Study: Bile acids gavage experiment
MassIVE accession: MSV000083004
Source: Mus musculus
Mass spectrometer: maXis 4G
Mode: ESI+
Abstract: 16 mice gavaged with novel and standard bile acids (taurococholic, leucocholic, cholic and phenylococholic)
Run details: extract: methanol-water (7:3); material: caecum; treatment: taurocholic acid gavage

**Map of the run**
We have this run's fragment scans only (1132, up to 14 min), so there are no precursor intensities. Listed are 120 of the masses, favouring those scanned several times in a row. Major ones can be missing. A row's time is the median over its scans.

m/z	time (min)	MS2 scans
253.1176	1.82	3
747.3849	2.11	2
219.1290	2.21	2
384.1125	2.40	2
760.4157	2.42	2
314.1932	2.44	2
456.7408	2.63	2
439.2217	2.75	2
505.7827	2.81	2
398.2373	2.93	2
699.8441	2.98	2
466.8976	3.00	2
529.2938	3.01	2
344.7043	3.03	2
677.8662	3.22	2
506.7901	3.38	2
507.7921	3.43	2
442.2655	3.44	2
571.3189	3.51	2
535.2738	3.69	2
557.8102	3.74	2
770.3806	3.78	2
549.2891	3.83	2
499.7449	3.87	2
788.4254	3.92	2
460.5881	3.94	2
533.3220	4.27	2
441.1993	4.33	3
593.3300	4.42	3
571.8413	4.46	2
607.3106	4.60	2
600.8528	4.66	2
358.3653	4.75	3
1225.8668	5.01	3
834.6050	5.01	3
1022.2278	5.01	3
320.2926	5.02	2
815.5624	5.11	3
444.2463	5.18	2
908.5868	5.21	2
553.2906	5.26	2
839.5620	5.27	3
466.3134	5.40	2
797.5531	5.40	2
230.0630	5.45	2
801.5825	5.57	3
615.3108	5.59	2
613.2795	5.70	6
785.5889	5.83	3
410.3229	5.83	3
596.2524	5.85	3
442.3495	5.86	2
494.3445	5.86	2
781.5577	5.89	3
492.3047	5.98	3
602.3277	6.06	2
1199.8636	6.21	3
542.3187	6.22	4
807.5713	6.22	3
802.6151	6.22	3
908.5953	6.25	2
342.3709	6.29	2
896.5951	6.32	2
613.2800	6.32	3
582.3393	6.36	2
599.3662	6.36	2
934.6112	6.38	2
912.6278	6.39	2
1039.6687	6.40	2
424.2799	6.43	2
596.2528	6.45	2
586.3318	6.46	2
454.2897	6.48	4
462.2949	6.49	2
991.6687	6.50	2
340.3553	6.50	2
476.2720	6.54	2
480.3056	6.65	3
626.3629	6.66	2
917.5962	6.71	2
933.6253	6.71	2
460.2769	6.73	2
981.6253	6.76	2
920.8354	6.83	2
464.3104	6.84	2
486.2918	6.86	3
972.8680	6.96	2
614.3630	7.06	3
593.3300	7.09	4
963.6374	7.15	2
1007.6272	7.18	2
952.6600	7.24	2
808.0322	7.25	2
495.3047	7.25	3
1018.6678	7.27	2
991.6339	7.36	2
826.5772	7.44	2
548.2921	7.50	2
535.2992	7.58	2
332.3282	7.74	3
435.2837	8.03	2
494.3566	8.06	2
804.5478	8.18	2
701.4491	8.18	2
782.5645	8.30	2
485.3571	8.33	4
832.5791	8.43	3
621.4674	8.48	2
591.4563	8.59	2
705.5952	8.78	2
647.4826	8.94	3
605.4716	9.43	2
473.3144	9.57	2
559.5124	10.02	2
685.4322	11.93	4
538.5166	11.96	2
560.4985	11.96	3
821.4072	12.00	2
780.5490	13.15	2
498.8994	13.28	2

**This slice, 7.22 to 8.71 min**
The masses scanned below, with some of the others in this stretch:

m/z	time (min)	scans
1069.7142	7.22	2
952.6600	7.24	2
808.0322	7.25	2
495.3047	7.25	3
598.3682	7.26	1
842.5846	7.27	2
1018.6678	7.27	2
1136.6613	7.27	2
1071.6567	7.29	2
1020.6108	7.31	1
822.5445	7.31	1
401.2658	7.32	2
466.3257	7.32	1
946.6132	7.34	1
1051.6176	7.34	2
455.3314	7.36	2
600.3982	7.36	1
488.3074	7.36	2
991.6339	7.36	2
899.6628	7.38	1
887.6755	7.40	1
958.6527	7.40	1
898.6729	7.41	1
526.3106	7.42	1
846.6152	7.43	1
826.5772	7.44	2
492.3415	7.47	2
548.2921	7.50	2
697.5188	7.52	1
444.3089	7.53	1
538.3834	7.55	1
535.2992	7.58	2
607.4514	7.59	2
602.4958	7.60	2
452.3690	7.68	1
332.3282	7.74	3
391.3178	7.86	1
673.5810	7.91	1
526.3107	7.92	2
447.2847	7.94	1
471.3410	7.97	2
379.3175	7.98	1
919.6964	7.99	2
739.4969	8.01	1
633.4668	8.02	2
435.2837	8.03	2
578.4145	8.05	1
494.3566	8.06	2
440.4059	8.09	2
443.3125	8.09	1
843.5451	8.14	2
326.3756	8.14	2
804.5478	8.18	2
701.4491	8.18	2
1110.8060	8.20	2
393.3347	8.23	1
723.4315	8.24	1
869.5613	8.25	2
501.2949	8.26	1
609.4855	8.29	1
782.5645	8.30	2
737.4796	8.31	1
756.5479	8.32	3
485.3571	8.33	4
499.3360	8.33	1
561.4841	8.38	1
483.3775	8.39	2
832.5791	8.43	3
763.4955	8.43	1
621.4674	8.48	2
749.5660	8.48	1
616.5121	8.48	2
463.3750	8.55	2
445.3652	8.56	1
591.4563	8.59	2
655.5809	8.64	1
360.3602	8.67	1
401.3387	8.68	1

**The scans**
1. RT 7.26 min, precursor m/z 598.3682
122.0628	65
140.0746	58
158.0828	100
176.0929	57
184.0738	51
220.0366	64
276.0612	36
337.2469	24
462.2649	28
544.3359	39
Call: Not annotated.

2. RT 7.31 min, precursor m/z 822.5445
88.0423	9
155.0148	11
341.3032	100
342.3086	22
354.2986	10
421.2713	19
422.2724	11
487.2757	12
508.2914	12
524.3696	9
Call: Best ion formula, uncertain: C42H81NO12P+.

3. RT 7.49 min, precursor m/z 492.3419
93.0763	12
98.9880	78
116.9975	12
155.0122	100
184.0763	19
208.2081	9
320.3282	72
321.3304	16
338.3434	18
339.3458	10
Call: The ion is C25H51NO6P+.

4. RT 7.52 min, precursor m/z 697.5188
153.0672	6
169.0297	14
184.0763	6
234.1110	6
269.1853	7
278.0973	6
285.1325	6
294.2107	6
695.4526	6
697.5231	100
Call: Best ion formula, uncertain: C37H75N2NaO6P+. This ion alone may not settle the call.

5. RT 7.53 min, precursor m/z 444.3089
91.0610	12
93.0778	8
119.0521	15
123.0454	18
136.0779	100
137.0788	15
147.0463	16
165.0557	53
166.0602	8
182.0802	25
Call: The ion is C27H42NO4+. Some main peaks are unassigned, so the spectrum may be mixed.

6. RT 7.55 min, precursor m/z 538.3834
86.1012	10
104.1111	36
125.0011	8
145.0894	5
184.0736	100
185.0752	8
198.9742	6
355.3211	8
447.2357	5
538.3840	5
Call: Likely the lipid LPC 19:0 (C27H56NO7P, [M+H]+). This scan alone may not settle the call. Confidence 0.78.
Assigned peaks: 184.0736: C5H15NO4P+; 355.3211: C22H43O3+ (loss of C5H14NO4P); 538.3840: precursor

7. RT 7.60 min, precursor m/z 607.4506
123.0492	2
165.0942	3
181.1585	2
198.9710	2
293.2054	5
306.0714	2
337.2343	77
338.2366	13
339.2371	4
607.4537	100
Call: Best ion formula, uncertain: C34H64NaO7+.
Assigned peaks: 337.2343: C18H34NaO4+; 607.4537: precursor

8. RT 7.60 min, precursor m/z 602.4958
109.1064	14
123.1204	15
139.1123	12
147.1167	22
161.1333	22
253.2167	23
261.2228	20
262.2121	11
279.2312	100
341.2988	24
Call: Best ion formula, uncertain: C34H68NO7+.
Assigned peaks: 139.1123: C9H15O+; 147.1167: C11H15+; 161.1333: C12H17+; 253.2167: C16H29O2+; 261.2228: C18H29O+; 279.2312: C18H31O2+

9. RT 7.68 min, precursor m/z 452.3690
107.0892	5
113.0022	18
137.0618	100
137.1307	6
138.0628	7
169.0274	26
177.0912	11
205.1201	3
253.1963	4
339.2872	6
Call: Best ion formula, uncertain: C27H50NO4+. This scan alone may not settle the call. Some main peaks are unassigned, so the spectrum may be mixed.

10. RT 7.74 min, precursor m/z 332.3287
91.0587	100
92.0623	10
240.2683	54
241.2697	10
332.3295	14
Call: [M]+ of C23H42N: Benzyl-dimethyl-tetradecylammonium, CCCCCCCCCCCCCC[N+](C)(C)Cc1ccccc1, or an isomer much like it. Some main peaks are unassigned, so the spectrum may be mixed.

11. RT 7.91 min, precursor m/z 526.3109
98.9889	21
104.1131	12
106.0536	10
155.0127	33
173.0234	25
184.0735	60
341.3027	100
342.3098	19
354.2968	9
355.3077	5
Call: The ion is C24H49NO9P+. This scan alone may not settle the call.

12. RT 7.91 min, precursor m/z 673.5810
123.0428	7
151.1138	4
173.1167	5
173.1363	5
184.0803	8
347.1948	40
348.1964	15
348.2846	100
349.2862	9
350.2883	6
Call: The ion is C40H78N2NaO4+.

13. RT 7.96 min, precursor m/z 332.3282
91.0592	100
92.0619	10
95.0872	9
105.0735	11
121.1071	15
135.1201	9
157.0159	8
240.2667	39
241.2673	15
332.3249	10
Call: Best ion formula, uncertain: C23H42N+. Some main peaks are unassigned, so the spectrum may be mixed.

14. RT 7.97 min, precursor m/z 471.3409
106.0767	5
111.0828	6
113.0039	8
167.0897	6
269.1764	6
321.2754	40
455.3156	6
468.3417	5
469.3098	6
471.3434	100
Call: Best ion formula, uncertain: C28H48NaO4+. This scan alone may not settle the call. Confidence 0.72.
Assigned peaks: 269.1764: C15H25O4+; 321.2754: C19H38NaO2+ (loss of C9H10O2); 455.3156: C27H44NaO4+ (loss of CH4); 471.3434: precursor

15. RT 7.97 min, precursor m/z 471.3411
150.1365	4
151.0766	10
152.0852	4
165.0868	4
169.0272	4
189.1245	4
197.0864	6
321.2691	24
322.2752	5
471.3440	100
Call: Best ion formula, uncertain: C28H48NaO4+. This scan alone may not settle the call.

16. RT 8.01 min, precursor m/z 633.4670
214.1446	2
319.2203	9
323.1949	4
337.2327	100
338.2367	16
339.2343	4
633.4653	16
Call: Best ion formula, uncertain: C36H66NaO7+. This scan alone may not settle the call.

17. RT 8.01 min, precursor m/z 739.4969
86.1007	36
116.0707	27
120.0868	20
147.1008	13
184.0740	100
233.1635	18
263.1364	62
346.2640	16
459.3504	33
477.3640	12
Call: A weak lead: PC 32:6, C40H68NO8P, [M+NH4]+. Confidence 0.59.
Assigned peaks: 116.0707: C5H10NO2+; 184.0740: C5H15NO4P+

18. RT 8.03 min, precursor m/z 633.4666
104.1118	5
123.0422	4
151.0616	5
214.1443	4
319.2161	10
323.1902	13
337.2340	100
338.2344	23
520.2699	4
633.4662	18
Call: Best ion formula, uncertain: C36H66NaO7+. This scan alone may not settle the call. Confidence 0.69.
Assigned peaks: 123.0422: C5H8NaO2+; 337.2340: C18H34NaO4+; 633.4662: precursor

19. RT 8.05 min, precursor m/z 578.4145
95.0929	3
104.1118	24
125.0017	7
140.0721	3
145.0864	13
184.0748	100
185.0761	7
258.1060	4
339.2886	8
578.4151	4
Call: The ion is C30H61NO7P+.

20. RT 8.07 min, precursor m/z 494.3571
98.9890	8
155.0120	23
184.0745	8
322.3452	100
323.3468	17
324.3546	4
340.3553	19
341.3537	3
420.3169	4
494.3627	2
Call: The ion is C25H53NO6P+. This scan alone may not settle the call.

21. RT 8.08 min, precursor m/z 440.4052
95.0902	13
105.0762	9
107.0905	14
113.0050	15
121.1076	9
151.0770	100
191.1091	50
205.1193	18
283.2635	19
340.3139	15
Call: Best ion formula, uncertain: C27H54NO3+. This scan alone may not settle the call. Some main peaks are unassigned, so the spectrum may be mixed.

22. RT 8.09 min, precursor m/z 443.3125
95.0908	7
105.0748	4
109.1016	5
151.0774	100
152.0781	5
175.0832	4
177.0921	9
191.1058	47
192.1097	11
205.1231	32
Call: Best ion formula, uncertain: C28H43O4+. This scan alone may not settle the call. Some main peaks are unassigned, so the spectrum may be mixed.

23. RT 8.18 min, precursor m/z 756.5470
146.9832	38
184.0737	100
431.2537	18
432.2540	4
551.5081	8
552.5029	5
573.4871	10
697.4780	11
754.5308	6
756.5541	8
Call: Ion C42H79NO8P+, likely [M+H]+ of C42H78NO8P; structure open. Confidence 0.82. Class: Glycerophospholipids.
Assigned peaks: 184.0737: C5H15NO4P+; 432.2540: C21H39NO6P+; 573.4871: C37H65O4+ (loss of C5H14NO4P); 697.4780: C39H70O8P+ (loss of C3H9N); 756.5541: precursor

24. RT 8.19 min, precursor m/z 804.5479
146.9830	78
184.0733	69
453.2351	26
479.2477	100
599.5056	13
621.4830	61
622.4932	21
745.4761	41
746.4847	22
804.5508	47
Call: Best ion formula, uncertain: C46H79NO8P+.

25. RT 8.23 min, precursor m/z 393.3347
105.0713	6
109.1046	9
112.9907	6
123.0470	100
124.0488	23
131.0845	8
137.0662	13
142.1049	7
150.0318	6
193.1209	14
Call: Best ion formula, uncertain: C25H45O3+. This scan alone may not settle the call. Some main peaks are unassigned, so the spectrum may be mixed.

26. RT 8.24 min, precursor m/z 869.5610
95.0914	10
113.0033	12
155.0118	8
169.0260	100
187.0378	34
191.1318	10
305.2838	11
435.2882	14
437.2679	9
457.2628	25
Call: Best ion formula, uncertain: C46H82N2O11P+. This ion alone may not settle the call. Confidence 0.57.
Assigned peaks: 169.0260: C4H10O5P+; 187.0378: C4H12O6P+; 305.2838: C21H37O+

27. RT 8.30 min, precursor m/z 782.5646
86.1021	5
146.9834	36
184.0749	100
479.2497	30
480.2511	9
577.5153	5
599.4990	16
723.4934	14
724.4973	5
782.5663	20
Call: The ion is C42H82NNaO8P+. This scan alone may not settle the call.

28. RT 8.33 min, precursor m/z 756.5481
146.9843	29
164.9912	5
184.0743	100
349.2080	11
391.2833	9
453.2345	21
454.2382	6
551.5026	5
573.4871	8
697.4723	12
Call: Likely the lipid PC 34:3 (C42H78NO8P, [M+H]+). Confidence 0.80.
Assigned peaks: 146.9843: C4H4O4P+; 184.0743: C5H15NO4P+; 391.2833: C24H39O4+; 551.5026: C35H67O4+; 573.4871: C37H65O4+ (loss of C5H14NO4P)

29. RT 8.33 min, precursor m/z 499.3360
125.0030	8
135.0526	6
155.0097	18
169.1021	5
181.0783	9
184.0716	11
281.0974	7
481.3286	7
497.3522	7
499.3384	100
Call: Mass differences fit H2O to 481.3286. Low-mass fragments fit 169.1021 C13H13+.

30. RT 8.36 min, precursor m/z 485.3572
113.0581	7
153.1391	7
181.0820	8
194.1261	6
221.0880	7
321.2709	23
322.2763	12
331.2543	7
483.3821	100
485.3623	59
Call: Best ion formula, uncertain: C29H50NaO4+. This ion alone may not settle the call. Some main peaks are unassigned, so the spectrum may be mixed.

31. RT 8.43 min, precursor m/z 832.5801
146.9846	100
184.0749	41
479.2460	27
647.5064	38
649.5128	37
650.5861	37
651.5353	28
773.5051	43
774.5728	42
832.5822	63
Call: Ion C48H83NO8P+, likely [M+H]+ of C48H82NO8P; structure open. Confidence 0.77. Class: Glycerophospholipids.
Assigned peaks: 146.9846: C4H4O4P+; 479.2460: C25H38NO6P+•; 647.5064: C43H67O4+; 832.5822: precursor

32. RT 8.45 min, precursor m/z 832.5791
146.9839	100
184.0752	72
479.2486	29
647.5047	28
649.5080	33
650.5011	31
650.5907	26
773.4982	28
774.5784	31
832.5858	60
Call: Likely the lipid PC 40:7 (C48H82NO8P, [M+H]+). Confidence 0.76.
Assigned peaks: 146.9839: C4H4O4P+; 184.0752: C12H10NO+; 650.5907: C44H76NO2+ (loss of C4H7O6P); 774.5784: C46H81NO6P+ (loss of C2H2O2); 832.5858: precursor

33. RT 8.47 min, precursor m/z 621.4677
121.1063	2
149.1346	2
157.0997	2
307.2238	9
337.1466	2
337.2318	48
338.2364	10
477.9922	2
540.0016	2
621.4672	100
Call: Best ion formula, uncertain: C35H66NaO7+. This scan alone may not settle the call.

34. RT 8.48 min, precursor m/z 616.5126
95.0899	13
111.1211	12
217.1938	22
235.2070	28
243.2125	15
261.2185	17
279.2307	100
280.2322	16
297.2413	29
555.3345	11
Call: Best ion formula, uncertain: C35H70NO7+.
Assigned peaks: 235.2070: C16H27O+; 279.2307: C18H31O2+; 297.2413: C18H33O3+

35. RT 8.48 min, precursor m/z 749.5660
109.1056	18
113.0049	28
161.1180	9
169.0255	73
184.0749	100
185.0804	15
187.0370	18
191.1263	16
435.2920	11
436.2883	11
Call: Low-mass fragments fit 161.1180 C8H17O3+.

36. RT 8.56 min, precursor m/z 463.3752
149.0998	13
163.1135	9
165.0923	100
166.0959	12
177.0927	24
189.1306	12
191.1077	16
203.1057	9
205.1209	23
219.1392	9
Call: The ion is C29H51O4+. This scan alone may not settle the call.

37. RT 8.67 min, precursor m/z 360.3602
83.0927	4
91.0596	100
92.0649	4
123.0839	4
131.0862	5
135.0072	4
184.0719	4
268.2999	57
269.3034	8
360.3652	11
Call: Best ion formula, uncertain: C25H46N+. This scan alone may not settle the call. Some main peaks are unassigned, so the spectrum may be mixed.

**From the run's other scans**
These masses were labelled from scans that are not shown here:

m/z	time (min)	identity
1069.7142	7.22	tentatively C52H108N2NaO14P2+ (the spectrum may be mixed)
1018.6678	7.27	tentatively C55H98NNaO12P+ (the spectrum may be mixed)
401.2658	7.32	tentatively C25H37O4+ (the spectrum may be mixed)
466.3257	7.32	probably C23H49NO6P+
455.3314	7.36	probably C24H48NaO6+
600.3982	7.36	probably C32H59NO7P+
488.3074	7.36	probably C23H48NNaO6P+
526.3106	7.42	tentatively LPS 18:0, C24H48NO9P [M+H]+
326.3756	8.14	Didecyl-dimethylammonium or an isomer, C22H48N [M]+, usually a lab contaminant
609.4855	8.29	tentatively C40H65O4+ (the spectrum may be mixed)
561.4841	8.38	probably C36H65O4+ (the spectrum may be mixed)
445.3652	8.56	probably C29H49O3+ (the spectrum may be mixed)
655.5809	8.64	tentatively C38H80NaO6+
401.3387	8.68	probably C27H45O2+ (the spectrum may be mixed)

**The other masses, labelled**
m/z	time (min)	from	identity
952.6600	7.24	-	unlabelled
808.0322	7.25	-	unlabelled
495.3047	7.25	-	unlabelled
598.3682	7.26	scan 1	unlabelled
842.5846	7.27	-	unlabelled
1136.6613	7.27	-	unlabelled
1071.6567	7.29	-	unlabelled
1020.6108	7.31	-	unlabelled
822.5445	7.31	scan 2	tentatively C42H81NO12P+
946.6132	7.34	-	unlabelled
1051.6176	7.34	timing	probably [2M+H]+ of the molecule that gives 526.3106 (tentatively LPS 18:0)
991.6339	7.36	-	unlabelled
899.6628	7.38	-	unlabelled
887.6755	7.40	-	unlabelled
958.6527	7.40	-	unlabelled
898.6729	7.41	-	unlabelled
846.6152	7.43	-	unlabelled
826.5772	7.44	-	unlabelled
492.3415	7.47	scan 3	probably C25H51NO6P+
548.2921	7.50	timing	probably [M+Na]+ of the molecule that gives 526.3106 (tentatively LPS 18:0)
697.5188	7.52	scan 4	tentatively C37H75N2NaO6P+
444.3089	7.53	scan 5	probably C27H42NO4+ (the spectrum may be mixed)
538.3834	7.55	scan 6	likely LPC 19:0, C27H56NO7P [M+H]+
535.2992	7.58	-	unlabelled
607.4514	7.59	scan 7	tentatively C34H64NaO7+
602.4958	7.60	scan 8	tentatively C34H68NO7+
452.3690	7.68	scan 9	tentatively C27H50NO4+ (the spectrum may be mixed)
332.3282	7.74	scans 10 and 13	likely Benzyl-dimethyl-tetradecylammonium or an isomer, C23H42N [M]+ (the spectrum may be mixed), usually a lab contaminant
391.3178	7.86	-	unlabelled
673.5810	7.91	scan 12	probably C40H78N2NaO4+
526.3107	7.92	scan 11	probably C24H49NO9P+
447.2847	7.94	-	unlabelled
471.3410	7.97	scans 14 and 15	tentatively C28H48NaO4+
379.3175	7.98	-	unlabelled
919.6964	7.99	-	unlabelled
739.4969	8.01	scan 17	tentatively PC 32:6, C40H68NO8P [M+NH4]+
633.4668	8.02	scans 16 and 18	tentatively C36H66NaO7+
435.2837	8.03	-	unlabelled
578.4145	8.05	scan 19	probably C30H61NO7P+
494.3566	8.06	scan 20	probably C25H53NO6P+
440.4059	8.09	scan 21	tentatively C27H54NO3+ (the spectrum may be mixed)
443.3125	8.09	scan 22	tentatively C28H43O4+ (the spectrum may be mixed)
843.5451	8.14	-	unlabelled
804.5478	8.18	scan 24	tentatively C46H79NO8P+
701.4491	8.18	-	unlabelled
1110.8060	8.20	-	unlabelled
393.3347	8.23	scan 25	tentatively C25H45O3+ (the spectrum may be mixed)
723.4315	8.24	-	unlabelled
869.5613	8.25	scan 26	tentatively C46H82N2O11P+
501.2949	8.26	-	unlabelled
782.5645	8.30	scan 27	probably C42H82NNaO8P+
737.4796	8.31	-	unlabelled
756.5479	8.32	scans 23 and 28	likely PC 34:3, C42H78NO8P [M+H]+
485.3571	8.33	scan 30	tentatively C29H50NaO4+ (the spectrum may be mixed)
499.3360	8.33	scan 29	unlabelled
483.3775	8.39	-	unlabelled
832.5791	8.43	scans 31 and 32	likely PC 40:7, C48H82NO8P [M+H]+
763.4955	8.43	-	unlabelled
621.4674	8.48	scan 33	tentatively C35H66NaO7+
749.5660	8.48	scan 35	unlabelled
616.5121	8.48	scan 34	tentatively C35H70NO7+
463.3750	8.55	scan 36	probably C29H51O4+
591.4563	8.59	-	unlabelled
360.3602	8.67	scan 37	tentatively C25H46N+ (the spectrum may be mixed)

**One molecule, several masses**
- At 7.42 min, 3 masses probably come from one molecule, tentatively LPS 18:0 (C24H48NO9P): 526.3106 [M+H]+, 548.2921 [M+Na]+ and 1051.6176 [2M+H]+.